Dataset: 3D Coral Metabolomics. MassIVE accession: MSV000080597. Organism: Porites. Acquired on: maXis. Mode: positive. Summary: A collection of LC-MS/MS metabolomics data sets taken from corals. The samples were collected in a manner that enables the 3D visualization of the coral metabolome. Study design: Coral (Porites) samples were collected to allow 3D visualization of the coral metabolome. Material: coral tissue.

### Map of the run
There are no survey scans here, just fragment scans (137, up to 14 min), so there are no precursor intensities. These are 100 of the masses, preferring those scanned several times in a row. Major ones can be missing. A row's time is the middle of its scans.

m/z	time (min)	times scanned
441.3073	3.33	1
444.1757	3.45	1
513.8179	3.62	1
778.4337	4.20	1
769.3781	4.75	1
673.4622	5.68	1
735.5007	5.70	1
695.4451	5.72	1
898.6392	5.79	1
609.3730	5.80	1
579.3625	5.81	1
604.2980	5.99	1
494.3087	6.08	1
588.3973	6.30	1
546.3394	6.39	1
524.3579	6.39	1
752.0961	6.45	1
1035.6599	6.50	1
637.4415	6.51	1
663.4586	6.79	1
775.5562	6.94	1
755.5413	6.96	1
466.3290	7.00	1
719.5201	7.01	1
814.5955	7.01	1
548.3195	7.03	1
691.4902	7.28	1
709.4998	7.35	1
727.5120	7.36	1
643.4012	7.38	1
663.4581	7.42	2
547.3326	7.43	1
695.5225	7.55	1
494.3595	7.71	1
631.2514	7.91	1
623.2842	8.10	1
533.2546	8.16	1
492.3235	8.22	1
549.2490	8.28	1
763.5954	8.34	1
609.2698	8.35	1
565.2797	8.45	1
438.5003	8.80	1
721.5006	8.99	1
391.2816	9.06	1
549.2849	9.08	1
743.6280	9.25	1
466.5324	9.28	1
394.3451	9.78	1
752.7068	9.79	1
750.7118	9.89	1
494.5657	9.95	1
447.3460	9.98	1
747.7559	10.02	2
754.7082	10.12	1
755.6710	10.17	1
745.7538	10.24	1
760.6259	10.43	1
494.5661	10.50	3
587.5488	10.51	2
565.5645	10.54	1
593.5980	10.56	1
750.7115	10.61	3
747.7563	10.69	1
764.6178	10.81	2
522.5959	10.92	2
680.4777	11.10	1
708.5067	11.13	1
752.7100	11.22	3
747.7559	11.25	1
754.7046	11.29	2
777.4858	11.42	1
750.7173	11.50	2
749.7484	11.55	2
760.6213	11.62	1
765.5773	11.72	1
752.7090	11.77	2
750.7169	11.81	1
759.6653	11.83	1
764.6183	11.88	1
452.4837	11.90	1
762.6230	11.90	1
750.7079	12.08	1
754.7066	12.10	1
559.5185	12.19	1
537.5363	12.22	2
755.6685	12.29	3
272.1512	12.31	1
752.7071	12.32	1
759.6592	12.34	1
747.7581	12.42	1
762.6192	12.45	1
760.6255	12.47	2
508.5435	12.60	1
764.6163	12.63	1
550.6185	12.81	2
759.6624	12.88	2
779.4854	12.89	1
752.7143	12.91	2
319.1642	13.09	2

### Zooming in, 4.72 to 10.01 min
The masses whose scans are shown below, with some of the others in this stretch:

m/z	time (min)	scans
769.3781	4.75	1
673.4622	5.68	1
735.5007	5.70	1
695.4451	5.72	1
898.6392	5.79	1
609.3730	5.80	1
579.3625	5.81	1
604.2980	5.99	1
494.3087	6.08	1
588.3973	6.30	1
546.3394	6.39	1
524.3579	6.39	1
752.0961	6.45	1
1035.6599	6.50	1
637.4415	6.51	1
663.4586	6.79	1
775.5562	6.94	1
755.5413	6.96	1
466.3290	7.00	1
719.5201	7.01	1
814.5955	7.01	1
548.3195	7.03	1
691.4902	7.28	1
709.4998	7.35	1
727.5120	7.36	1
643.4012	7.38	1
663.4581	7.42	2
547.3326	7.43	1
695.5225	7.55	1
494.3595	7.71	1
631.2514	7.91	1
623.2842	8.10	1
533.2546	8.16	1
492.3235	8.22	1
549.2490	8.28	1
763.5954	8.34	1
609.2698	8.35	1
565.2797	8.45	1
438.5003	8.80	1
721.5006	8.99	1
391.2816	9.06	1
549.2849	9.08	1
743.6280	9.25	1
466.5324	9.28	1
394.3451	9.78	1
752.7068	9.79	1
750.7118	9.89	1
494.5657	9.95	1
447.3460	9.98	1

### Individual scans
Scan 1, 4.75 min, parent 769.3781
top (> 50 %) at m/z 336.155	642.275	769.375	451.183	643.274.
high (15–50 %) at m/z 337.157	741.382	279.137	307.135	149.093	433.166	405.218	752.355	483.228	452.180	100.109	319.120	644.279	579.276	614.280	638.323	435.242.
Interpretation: Losses from the precursor: NH3 to 752.355, CO to 741.382.

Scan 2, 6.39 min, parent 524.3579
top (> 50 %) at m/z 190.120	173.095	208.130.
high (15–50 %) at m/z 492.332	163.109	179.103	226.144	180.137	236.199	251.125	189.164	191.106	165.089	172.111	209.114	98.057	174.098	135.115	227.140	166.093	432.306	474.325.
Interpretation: Losses from the precursor: CH4O to 492.332.

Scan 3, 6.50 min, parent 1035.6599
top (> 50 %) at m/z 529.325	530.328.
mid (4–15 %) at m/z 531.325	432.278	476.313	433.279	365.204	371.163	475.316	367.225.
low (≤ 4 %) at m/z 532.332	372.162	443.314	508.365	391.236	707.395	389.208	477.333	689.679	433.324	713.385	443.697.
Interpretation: Composition C56H92N4NaO12+; not identified further. Some main peaks are unassigned, so the spectrum may be mixed.

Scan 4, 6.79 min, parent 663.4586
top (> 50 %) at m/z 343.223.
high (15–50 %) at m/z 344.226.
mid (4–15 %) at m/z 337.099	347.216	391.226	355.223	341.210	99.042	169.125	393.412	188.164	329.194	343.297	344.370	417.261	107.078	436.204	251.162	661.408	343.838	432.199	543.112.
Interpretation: Composition C40H64NaO6+; not identified further.
Fragment ions:
393.412: C27H53O+
391.226: C24H32NaO3+
355.223: C21H32NaO3+
343.223: C20H32NaO3+
99.042: C3H8NaO2+

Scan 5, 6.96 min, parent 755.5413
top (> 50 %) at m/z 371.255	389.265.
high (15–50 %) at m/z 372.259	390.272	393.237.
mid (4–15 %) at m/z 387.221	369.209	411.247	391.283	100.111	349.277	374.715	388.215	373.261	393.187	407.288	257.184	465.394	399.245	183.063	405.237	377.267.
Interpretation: Best ion formula, uncertain: C44H76NaO8+.
Fragment ions:
393.237: C24H34NaO3+
389.265: C22H38NaO4+
369.209: C23H29O4+
349.277: C22H37O3+
183.063: C7H12NaO4+

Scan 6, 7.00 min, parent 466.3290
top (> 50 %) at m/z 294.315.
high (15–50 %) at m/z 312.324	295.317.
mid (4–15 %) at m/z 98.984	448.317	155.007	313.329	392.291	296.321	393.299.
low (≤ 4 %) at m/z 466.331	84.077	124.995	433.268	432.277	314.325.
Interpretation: Composition C23H49NO6P+; not identified further. Class: Glycerophospholipids.
Fragment ions:
466.331: precursor
448.317: C23H47NO5P+ (H2O lost)
392.291: C20H43NO4P+ (C3H6O2 lost)
312.324: C20H42NO+
294.315: C20H40N+
98.984: H4O4P+

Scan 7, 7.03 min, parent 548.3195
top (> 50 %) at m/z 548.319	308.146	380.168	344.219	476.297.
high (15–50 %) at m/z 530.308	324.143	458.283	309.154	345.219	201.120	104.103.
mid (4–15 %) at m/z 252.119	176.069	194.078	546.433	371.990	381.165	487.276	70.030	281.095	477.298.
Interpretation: Best ion formula, uncertain: C28H47NNaO8+. Class: Peptidomimetics.
Fragment ions:
548.319: precursor
530.308: C28H45NNaO7+ (H2O lost)
345.219: C25H29O+
344.219: C19H31NNaO3+
309.154: C13H25O8+
308.146: C14H23NNaO5+
252.119: C11H19NNaO4+
194.078: C8H13NNaO3+
176.069: C8H11NNaO2+
70.030: C3H4NO+
Possible structures for C28H47NO8 [M+Na]+ (probability):
Tumonoic Acid B, CCCCCCCC=C(C)C(O)C(C)C(=O)N1CCCC1C(=O)OC(C(=O)OC(C)C(=O)O)C(C)CC, p=0.38
CCCCCCCC=C(C)C(O)C(C)C(=O)N1CCCC1C(=O)OC(C(=O)OC(C)C(=O)OC)C(C)C (in silico), p=0.03
none of these, p=0.59

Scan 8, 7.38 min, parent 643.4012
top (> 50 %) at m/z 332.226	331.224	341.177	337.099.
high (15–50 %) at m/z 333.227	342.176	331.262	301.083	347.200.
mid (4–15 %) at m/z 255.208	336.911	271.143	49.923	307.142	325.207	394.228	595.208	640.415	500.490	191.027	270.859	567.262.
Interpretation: No annotation.

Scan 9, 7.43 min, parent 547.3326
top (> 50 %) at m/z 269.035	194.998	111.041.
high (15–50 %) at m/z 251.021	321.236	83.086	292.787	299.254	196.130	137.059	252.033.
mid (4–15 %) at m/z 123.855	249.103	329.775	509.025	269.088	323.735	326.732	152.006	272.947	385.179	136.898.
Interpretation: By mass alone: 83.086 C6H11+.

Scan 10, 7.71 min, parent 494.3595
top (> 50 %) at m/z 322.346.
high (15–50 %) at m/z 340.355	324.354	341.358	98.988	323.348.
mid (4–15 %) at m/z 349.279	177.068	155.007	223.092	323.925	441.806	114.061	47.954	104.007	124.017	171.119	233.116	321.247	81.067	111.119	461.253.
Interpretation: Best ion formula, uncertain: C25H53NO6P+.

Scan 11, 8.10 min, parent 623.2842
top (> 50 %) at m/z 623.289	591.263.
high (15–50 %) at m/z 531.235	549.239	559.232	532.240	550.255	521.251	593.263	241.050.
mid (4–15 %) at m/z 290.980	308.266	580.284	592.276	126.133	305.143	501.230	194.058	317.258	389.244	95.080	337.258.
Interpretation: Best ion formula, uncertain: C36H39N4O6+. Class: Tetrapyrroles and derivatives.
Fragment ions:
623.289: precursor
591.263: C35H35N4O5+ (CH4O lost)
580.284: C35H38N3O5+ (HNCO lost)
559.232: C34H31N4O4+
550.255: C35H36NO5+ (CH3N3O lost)
549.239: C34H33N2O5+ (C2H6N2O lost)
532.240: C30H34N3O6+ (C6H5N lost)
Possible structures for C36H38N4O6 [M+H]+ (probability):
C=Cc1c2[nH]c(c1C)C=C1NC(=C3c4[nH]c(c(C)c4C(=O)C3C(=O)OC)C=c3[nH]c(c(C=O)c3CC)=C2)C(CCC(=O)OC)C1C, p=0.38
C=Cc1c2[nH]c(c1C)C=C1NC(C3=C(C(=O)OC)C(=O)c4c3[nH]c(c4C)C=c3[nH]c(c(C=O)c3CC)=C2)C(CCC(=O)OC)C1C, p=0.03
none of these, p=0.59

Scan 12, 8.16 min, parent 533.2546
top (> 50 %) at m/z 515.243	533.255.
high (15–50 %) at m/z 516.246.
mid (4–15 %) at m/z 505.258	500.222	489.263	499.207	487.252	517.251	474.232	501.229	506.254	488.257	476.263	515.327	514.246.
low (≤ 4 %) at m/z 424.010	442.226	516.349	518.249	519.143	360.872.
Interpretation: Best ion formula, uncertain: C33H33N4O3+.
Fragment ions:
533.255: precursor
515.243: C33H31N4O2+ (H2O lost)
505.258: C32H33N4O2+ (CO lost)
501.229: C32H29N4O2+ (CH4O lost)
489.263: C32H33N4O+ (CO2 lost)
487.252: C32H31N4O+ (CH2O2 lost)

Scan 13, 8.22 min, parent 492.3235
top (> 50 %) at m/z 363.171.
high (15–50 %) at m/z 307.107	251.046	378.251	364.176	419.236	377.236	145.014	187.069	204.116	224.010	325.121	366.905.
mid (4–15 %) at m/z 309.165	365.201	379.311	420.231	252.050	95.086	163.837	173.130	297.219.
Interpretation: Best ion formula, uncertain: C30H42N3O3+. A better scan would help confirm this.
Fragment ions:
420.231: C25H30N3O3+ (C5H12 lost)
419.236: C26H31N2O3+ (C4H11N lost)
379.311: C26H39N2+
378.251: C24H32N3O+
363.171: C22H23N2O3+
307.107: C18H15N2O3+
297.219: C16H29N2O3+
95.086: C7H11+

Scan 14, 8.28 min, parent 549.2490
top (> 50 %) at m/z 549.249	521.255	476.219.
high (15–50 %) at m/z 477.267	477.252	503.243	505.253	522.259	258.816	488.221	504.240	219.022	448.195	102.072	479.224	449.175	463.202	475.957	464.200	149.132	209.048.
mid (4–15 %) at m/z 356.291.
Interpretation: Candidate ion formulas, none certain: C20H41N2O15+, score 0.15. Losses from the precursor: CO to 521.255, CH2O2 to 503.243.

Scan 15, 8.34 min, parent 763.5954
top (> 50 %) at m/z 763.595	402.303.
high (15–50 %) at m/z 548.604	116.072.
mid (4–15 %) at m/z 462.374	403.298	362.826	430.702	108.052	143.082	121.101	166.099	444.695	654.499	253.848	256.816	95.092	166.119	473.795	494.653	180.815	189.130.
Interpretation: By mass alone: 121.101 C9H13+, 116.072 C5H10NO2+.

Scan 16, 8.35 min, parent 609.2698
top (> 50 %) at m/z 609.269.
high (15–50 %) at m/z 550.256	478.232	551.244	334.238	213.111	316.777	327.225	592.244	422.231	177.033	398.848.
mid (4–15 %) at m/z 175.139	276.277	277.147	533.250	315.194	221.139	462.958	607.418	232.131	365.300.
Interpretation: Candidate ion formulas, none certain: C35H37N4O6+, score 0.24. Losses from the precursor: NH3 to 592.244.

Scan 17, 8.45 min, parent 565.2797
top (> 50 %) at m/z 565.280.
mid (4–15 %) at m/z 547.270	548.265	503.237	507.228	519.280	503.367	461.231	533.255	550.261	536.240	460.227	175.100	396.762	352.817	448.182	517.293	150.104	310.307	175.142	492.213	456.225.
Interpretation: Best ion formula, uncertain: C34H37N4O4+. Class: Tetrapyrroles and derivatives.
Fragment ions:
565.280: precursor
547.270: C34H35N4O3+ (H2O lost)
533.255: C33H33N4O3+ (CH4O lost)
519.280: C33H35N4O2+ (CH2O2 lost)
507.228: C32H31N2O4+ (C2H6N2 lost)
503.237: C33H31N2O3+ (CH6N2O lost)
461.231: C30H29N4O+
456.225: C28H30N3O3+
448.182: C32H22N3+

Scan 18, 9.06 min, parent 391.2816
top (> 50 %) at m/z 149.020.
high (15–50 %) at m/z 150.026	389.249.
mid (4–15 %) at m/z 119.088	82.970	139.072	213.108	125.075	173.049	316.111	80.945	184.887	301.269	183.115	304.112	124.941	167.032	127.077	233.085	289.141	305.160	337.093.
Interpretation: Composition C24H39O4+; not identified further. A better scan would help confirm this. Some main peaks are unassigned, so the spectrum may be mixed.

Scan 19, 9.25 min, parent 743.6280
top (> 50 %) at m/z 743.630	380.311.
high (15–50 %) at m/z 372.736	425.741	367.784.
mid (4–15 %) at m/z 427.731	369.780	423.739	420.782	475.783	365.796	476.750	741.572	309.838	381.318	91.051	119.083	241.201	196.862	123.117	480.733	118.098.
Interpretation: By mass alone: 123.117 C9H15+, 118.098 C4H12N3O+.

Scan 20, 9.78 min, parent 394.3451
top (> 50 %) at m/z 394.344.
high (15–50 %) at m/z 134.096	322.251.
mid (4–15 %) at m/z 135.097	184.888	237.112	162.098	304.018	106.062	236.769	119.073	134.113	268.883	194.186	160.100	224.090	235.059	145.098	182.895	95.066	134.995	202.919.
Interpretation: Best ion formula, uncertain: C28H44N+. A better scan would help confirm this.

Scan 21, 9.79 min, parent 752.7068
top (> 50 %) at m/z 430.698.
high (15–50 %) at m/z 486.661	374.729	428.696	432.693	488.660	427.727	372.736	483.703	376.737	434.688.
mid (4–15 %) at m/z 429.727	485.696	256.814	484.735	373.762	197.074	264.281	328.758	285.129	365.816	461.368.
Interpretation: Unknown.

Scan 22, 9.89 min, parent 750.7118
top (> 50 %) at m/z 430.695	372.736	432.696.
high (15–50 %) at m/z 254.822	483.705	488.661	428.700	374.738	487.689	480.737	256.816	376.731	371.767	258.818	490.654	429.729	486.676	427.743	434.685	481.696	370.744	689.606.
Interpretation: Best ion formula, uncertain: C51H92NO2+. Some main peaks are unassigned, so the spectrum may be mixed.

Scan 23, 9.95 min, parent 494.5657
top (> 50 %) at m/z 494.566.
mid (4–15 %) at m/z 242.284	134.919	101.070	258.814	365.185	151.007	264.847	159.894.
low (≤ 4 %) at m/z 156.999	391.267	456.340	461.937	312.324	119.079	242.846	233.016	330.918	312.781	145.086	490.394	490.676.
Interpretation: Best ion formula, uncertain: C34H72N+.

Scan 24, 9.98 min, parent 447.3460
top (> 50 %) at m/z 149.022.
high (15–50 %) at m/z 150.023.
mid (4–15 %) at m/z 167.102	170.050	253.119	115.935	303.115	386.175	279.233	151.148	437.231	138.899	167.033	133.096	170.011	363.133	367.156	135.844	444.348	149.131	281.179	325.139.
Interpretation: Composition C28H47O4+; not identified further. Class: Benzene and substituted derivatives.
Fragment ions:
279.233: C18H31O2+
167.033: C8H7O4+
151.148: C11H19+
149.131: C11H17+
149.022: C8H5O3+
Possible structures for C28H46O4 [M+H]+ (probability):
Didecyl phthalate, CCCCCCCCCCOC(=O)c1ccccc1C(=O)OCCCCCCCCCC, p=0.11
bis(2-propylheptyl) benzene-1,2-dicarboxylate, CCCCCC(CCC)COC(=O)c1ccccc1C(=O)OCC(CCC)CCCCC, p=0.06
none of these, p=0.83

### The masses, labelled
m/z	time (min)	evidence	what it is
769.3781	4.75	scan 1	unknown
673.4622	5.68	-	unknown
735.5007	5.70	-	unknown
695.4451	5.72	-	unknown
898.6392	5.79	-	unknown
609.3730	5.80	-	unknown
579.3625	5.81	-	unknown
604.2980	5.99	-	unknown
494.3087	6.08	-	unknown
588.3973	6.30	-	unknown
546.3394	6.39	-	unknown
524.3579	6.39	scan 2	unknown
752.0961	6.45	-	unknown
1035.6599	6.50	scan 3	probably C56H92N4NaO12+ (the spectrum may be mixed)
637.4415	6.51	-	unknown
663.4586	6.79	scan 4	C40H64NaO6+
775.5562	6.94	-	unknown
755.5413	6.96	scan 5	tentatively C44H76NaO8+
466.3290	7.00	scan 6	C23H49NO6P+
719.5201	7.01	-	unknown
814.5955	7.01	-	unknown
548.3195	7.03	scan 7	tentatively C28H47NNaO8+
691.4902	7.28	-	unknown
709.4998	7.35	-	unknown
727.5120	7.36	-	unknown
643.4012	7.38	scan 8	unknown
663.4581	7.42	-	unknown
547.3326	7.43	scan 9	unknown
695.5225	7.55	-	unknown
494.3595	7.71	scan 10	tentatively C25H53NO6P+
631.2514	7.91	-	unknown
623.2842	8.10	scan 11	tentatively C36H39N4O6+
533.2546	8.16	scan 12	tentatively C33H33N4O3+
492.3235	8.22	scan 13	tentatively C30H42N3O3+
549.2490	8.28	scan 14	unknown
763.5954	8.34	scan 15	unknown
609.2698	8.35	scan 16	unknown
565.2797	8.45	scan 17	tentatively C34H37N4O4+
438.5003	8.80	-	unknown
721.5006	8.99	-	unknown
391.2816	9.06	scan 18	probably C24H39O4+ (the spectrum may be mixed)
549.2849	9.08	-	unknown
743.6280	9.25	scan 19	unknown
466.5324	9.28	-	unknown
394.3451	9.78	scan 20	tentatively C28H44N+
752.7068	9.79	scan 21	unknown
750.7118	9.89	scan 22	tentatively C51H92NO2+ (the spectrum may be mixed)
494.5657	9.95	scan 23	tentatively C34H72N+
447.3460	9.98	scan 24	C28H47O4+